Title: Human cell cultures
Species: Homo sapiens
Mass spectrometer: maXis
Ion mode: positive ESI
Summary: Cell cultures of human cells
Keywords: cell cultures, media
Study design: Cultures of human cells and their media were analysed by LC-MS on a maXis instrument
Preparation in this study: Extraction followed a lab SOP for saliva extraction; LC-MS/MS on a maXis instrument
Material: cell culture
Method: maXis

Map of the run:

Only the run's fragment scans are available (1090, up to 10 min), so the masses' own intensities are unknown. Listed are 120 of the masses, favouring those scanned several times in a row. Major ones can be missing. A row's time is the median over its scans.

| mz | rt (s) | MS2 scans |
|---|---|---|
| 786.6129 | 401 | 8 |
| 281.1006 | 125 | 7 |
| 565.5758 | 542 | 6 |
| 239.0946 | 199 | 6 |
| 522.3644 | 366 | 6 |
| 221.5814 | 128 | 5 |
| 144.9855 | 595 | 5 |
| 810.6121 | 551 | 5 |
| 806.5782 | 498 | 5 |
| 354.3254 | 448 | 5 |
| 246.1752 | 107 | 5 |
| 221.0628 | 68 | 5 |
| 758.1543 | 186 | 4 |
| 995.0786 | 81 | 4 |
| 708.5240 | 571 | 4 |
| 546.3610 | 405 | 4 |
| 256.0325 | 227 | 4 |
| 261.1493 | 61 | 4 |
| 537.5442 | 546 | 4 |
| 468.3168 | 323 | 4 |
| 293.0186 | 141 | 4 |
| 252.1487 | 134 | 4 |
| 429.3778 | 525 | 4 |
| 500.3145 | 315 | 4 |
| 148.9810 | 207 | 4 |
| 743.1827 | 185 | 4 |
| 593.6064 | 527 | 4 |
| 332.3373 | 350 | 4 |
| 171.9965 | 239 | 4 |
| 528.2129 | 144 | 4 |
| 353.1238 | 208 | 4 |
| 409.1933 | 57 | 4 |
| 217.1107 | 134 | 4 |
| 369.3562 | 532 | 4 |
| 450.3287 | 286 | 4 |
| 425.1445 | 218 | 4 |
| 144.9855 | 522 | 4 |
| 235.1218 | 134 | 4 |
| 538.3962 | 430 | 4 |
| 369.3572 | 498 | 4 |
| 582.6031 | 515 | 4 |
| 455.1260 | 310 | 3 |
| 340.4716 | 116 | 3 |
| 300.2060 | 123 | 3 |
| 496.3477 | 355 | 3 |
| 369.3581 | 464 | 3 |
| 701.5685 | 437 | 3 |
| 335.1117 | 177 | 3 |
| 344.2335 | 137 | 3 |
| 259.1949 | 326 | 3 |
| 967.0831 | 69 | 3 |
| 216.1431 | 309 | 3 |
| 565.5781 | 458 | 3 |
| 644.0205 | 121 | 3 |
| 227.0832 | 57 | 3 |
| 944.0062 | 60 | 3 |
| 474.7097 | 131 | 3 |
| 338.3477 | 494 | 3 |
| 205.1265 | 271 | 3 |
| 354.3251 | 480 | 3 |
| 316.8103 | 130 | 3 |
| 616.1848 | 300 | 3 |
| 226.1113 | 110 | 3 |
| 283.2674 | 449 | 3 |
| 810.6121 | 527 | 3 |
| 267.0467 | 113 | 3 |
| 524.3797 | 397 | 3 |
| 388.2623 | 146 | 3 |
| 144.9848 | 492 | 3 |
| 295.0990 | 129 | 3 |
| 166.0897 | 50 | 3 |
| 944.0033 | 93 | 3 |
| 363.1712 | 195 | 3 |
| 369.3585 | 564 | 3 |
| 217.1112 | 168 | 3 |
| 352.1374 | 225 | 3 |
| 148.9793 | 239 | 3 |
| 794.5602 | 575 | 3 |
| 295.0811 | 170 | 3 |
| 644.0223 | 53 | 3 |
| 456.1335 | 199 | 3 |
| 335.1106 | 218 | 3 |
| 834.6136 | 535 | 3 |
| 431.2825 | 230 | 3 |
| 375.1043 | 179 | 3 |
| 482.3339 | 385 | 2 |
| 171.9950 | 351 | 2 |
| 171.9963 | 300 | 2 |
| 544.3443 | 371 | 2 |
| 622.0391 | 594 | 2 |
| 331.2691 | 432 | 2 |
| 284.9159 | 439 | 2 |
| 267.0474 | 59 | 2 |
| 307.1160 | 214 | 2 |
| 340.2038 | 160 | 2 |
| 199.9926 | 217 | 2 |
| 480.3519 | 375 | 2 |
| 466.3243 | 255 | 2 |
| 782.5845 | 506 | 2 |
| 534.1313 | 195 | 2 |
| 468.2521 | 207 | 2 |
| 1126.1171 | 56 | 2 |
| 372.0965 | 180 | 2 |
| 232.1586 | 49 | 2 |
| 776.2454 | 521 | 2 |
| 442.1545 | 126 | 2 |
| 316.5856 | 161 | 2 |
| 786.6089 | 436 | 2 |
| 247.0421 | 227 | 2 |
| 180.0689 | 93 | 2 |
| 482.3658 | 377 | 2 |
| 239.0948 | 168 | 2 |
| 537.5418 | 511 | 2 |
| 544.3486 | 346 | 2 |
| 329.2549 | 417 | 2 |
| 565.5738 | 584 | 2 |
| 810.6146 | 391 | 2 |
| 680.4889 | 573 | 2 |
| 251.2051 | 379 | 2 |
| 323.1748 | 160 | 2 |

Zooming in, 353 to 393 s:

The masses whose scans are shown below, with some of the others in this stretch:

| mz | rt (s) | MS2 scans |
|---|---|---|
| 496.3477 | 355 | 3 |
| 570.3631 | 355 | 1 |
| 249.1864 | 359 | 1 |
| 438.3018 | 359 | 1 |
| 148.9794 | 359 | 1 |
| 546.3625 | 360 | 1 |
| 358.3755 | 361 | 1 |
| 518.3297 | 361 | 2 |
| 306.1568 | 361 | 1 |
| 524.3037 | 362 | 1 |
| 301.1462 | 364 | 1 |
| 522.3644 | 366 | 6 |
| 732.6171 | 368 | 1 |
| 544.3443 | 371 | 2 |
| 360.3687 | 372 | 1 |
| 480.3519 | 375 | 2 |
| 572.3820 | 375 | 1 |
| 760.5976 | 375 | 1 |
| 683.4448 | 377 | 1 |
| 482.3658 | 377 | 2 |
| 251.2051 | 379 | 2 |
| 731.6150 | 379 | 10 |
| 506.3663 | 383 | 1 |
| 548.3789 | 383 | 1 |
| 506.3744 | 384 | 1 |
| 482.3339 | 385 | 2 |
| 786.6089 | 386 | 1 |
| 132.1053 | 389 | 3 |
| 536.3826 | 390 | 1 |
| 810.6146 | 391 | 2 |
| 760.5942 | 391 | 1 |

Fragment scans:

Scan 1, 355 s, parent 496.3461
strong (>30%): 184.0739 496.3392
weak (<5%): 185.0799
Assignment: Ion formula C24H51NO7P+; adduct and structure open. Likely class: Glycerophospholipids.

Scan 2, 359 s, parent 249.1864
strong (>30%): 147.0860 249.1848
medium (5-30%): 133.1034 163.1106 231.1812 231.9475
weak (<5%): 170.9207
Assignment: Ion formula probably C16H25O2+. This spectrum alone may not be enough to confirm it.

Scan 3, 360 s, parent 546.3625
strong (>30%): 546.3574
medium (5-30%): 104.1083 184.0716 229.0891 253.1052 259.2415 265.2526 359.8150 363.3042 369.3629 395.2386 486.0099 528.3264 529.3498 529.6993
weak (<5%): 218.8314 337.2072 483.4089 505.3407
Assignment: Ion formula C28H53NO7P+; adduct and structure open. A better scan would help confirm this.

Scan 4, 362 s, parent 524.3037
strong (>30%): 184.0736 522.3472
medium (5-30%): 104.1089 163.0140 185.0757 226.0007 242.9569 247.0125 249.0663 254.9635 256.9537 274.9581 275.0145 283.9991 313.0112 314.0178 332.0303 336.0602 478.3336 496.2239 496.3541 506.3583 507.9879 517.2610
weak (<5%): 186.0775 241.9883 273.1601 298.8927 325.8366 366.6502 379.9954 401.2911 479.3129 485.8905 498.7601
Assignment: Ion formula C24H47NO9P+; adduct and structure open. A better scan would help confirm this.

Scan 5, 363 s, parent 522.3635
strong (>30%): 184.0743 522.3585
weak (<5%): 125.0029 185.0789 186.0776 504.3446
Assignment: Ion formula C26H53NO7P+; adduct and structure open. Likely class: Glycerophospholipids.

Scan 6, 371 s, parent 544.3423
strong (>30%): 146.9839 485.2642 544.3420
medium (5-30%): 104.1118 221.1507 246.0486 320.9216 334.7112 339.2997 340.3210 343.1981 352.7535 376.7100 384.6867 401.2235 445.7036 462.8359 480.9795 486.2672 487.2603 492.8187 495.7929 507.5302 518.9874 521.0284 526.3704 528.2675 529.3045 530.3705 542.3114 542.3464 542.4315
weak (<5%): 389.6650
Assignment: Losses from the precursor: C3H9N to 485.2642. Ion formula probably C26H52NNaO7P+. A better scan would help confirm this. Some main peaks are unassigned, so the spectrum may be mixed.

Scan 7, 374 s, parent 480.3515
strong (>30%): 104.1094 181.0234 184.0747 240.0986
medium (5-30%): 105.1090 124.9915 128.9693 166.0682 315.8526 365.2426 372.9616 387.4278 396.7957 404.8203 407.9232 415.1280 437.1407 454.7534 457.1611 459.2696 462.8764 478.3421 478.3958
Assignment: Ion formula C24H51NO6P+; adduct and structure open. A better scan would help confirm this.

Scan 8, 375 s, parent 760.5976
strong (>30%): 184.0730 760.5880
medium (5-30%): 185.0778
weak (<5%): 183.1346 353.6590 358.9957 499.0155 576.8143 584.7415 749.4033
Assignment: C42H83NO8P+; most likely C42H82NO8P as [M+H]+. No structure assigned. Likely class: Glycerophospholipids. A better scan would help confirm this.

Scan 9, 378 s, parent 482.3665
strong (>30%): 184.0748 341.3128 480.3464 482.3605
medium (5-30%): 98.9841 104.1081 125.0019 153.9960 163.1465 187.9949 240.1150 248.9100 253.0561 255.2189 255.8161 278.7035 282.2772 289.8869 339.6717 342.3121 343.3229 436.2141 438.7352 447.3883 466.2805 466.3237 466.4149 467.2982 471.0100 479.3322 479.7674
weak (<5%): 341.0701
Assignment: Ion formula C24H53NO6P+; adduct and structure open. A better scan would help confirm this.

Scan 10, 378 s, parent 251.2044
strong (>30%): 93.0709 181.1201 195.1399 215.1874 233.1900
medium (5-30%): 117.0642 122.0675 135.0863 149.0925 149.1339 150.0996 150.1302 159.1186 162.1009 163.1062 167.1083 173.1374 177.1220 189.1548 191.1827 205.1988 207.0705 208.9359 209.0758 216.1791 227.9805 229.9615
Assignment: Losses from the precursor: CH2O2 to 205.1988, C4H8 to 195.1399, C2H4O2 to 191.1827. Ion formula probably C16H27O2+. Some main peaks are unassigned, so the spectrum may be mixed.

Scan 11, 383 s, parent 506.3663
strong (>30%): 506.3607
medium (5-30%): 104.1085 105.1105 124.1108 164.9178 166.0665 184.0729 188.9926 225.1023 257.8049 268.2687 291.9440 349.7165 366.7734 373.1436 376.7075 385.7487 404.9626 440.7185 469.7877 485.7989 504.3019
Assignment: Ion formula C26H53NO6P+; adduct and structure open. A better scan would help confirm this.

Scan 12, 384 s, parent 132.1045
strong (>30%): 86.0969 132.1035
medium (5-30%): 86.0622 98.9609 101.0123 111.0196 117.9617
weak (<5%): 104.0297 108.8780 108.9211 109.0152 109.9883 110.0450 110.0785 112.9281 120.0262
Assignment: Losses from the precursor: C2H6O to 86.0622. C6H14NO2+; most likely C6H13NO2 as [M+H]+. No structure assigned. A better scan would help confirm this.
Candidates for C6H13NO2 [M+H]+, with the chance of each:
  Isoleucine, CCC(C)C(N)C(=O)O: 0.10
  Leucine, CC(C)CC(N)C(=O)O: 0.04
  not listed: 0.86

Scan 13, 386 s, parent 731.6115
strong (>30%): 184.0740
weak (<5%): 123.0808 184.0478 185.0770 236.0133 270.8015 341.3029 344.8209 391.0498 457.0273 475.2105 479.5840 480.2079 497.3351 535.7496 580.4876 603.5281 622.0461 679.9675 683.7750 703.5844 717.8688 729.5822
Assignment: SM 36:1;O2, C41H83N2O6P, [M+H]+; sphingomyelin by its class-specific fragments.

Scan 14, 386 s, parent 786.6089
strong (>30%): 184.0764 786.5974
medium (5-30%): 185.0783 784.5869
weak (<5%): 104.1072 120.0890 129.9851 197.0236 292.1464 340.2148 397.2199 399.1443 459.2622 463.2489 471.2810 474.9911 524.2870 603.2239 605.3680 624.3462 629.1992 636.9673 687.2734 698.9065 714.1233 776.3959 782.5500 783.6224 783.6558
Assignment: Fragments are those of a phosphatidylcholine. Mass fits PC 36:2, C44H84NO8P, as [M+H]+.

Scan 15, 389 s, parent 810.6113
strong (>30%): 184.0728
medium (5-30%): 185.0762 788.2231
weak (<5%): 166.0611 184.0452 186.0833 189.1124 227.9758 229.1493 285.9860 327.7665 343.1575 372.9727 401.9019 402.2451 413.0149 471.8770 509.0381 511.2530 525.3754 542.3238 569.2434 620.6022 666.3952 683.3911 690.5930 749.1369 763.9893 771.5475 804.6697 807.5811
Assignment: phosphatidylcholine; PC 38:4; C46H84NO8P; [M+H]+.

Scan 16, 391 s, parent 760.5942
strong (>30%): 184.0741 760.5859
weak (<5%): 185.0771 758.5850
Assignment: Level 3: PC 34:1 | C42H82NO8P | [M+H]+.

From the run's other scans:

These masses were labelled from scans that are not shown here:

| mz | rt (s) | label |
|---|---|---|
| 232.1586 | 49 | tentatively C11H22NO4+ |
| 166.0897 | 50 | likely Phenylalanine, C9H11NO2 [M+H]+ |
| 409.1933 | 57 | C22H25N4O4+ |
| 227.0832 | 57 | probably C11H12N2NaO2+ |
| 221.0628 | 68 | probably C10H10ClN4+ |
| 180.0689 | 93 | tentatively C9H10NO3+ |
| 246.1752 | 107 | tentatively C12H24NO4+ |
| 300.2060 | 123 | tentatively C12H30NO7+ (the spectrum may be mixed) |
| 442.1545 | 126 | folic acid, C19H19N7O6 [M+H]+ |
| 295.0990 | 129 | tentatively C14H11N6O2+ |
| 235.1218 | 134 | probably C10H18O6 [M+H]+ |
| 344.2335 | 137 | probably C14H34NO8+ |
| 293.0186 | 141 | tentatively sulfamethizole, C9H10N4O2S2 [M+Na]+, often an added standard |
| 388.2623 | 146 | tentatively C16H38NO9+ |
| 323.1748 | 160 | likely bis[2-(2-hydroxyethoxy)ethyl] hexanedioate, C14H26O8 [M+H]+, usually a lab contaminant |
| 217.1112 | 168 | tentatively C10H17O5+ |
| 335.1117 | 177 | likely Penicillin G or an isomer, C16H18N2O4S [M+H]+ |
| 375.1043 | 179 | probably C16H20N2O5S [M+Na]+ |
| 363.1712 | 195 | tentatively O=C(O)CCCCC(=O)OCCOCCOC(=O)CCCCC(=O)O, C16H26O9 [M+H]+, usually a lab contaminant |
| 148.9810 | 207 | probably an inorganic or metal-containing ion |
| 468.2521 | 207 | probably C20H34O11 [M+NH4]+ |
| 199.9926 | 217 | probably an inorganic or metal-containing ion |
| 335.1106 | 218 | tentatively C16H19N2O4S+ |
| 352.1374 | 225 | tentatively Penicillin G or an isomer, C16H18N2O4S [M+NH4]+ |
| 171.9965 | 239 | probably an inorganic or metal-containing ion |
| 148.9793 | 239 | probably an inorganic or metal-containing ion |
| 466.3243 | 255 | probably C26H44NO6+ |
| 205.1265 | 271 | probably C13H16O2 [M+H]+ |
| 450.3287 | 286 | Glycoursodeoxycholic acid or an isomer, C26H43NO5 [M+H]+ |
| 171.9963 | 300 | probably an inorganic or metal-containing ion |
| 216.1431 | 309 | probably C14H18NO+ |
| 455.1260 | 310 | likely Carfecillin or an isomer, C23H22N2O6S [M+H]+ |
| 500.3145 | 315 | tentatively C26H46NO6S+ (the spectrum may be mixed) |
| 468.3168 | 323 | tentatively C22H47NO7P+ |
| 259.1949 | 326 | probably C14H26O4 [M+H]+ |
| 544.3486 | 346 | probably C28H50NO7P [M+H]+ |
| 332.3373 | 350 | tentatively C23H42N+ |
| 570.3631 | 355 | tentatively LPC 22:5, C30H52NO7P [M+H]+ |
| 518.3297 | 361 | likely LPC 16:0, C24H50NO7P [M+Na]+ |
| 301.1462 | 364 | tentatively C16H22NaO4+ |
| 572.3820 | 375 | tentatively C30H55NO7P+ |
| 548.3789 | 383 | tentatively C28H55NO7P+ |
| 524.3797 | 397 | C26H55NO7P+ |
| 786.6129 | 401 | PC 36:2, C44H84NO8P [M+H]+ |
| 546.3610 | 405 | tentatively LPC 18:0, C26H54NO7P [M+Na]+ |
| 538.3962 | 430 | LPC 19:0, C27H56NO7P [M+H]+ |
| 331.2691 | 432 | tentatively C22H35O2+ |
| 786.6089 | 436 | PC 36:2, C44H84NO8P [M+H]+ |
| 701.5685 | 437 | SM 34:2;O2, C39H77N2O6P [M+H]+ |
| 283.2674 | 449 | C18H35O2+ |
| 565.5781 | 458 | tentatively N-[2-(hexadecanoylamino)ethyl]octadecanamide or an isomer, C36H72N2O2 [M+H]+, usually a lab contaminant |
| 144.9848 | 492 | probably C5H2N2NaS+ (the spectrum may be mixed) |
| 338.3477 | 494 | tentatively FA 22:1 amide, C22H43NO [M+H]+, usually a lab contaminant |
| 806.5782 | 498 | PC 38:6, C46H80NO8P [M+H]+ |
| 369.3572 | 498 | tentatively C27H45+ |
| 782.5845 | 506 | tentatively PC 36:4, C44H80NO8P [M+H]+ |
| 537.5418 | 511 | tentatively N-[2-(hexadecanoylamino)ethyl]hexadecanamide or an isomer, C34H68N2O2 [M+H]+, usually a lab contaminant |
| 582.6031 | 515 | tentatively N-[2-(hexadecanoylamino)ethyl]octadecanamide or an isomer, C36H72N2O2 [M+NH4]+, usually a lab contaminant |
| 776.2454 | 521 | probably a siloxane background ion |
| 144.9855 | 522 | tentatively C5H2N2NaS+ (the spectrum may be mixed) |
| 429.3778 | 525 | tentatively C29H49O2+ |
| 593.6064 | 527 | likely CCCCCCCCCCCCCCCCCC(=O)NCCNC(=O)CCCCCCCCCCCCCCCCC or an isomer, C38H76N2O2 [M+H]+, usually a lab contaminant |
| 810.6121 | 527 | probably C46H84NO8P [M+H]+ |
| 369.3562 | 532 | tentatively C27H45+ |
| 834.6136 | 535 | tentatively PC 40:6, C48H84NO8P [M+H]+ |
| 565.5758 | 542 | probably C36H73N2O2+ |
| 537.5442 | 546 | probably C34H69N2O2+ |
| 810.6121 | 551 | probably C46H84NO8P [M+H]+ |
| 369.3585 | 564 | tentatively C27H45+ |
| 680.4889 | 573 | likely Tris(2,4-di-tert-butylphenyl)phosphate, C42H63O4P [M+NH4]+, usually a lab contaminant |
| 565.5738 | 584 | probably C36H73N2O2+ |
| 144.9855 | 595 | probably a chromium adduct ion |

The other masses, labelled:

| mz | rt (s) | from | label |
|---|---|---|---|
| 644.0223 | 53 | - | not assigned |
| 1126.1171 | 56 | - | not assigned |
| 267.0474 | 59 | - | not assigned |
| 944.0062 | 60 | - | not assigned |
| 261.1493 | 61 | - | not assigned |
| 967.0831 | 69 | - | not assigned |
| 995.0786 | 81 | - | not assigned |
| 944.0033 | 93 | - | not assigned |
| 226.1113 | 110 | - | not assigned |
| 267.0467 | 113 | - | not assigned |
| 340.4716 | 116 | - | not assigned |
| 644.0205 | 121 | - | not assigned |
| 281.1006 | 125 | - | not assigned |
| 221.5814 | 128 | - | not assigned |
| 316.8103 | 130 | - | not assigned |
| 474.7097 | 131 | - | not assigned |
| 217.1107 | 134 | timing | probably [M+H-H2O]+ of the molecule that gives 235.1218 (C10H18O6) |
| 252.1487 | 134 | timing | probably [M+NH4]+ of the molecule that gives 235.1218 (C10H18O6) |
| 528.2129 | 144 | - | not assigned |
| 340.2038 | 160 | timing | probably [M+NH4]+ of the molecule that gives 323.1748 (likely bis[2-(2-hydroxyethoxy)ethyl] hexanedioate), usually a lab contaminant |
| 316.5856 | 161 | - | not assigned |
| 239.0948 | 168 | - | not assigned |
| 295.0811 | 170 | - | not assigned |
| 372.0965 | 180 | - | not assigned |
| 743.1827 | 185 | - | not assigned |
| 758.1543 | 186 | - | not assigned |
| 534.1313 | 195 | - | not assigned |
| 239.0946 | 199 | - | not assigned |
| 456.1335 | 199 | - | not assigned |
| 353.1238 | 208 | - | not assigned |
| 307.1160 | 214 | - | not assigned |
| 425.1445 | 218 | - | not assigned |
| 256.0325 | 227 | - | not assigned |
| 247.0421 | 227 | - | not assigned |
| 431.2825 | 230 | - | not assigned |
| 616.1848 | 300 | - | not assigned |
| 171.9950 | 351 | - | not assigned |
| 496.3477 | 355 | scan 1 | C24H51NO7P+ |
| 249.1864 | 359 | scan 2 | tentatively C16H25O2+ |
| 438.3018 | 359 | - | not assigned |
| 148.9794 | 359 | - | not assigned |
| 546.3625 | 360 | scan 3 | probably C28H53NO7P+ |
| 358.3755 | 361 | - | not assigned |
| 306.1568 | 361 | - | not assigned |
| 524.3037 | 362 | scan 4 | probably C24H47NO9P+ |
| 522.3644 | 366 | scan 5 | C26H53NO7P+ |
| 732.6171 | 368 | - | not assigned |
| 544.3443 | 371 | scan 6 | tentatively C26H52NNaO7P+ (the spectrum may be mixed) |
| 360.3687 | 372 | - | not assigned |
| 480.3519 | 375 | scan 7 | probably C24H51NO6P+ |
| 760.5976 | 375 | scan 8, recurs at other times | probably C42H82NO8P [M+H]+ (perhaps background, or a peak's tail) |
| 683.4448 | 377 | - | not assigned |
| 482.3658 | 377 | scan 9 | probably C24H53NO6P+ |
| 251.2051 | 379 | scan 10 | tentatively C16H27O2+ (the spectrum may be mixed) |
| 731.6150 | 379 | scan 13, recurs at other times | SM 36:1;O2, C41H83N2O6P [M+H]+ (perhaps background, or a peak's tail) |
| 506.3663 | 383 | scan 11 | probably C26H53NO6P+ |
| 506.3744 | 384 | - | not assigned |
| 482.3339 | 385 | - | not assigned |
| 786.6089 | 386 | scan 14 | PC 36:2, C44H84NO8P [M+H]+ |
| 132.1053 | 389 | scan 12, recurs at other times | probably C6H13NO2 [M+H]+ (perhaps background, or a peak's tail) |
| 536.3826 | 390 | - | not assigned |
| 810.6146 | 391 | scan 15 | PC 38:4, C46H84NO8P [M+H]+ |
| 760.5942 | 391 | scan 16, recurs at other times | PC 34:1, C42H82NO8P [M+H]+ (perhaps background, or a peak's tail) |
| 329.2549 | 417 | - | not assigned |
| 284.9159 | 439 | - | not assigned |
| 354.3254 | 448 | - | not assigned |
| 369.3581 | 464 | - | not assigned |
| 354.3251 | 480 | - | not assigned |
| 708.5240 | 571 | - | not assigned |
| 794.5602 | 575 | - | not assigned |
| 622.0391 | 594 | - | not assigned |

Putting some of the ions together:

- At 134 s, 3 masses probably come from one molecule, C10H18O6: 235.1218 [M+H]+, 252.1487 [M+NH4]+ and 217.1107 [M+H-H2O]+.
- At 160 s, 2 masses probably come from one molecule, likely bis[2-(2-hydroxyethoxy)ethyl] hexanedioate (C14H26O8), usually a lab contaminant: 323.1748 [M+H]+ and 340.2038 [M+NH4]+.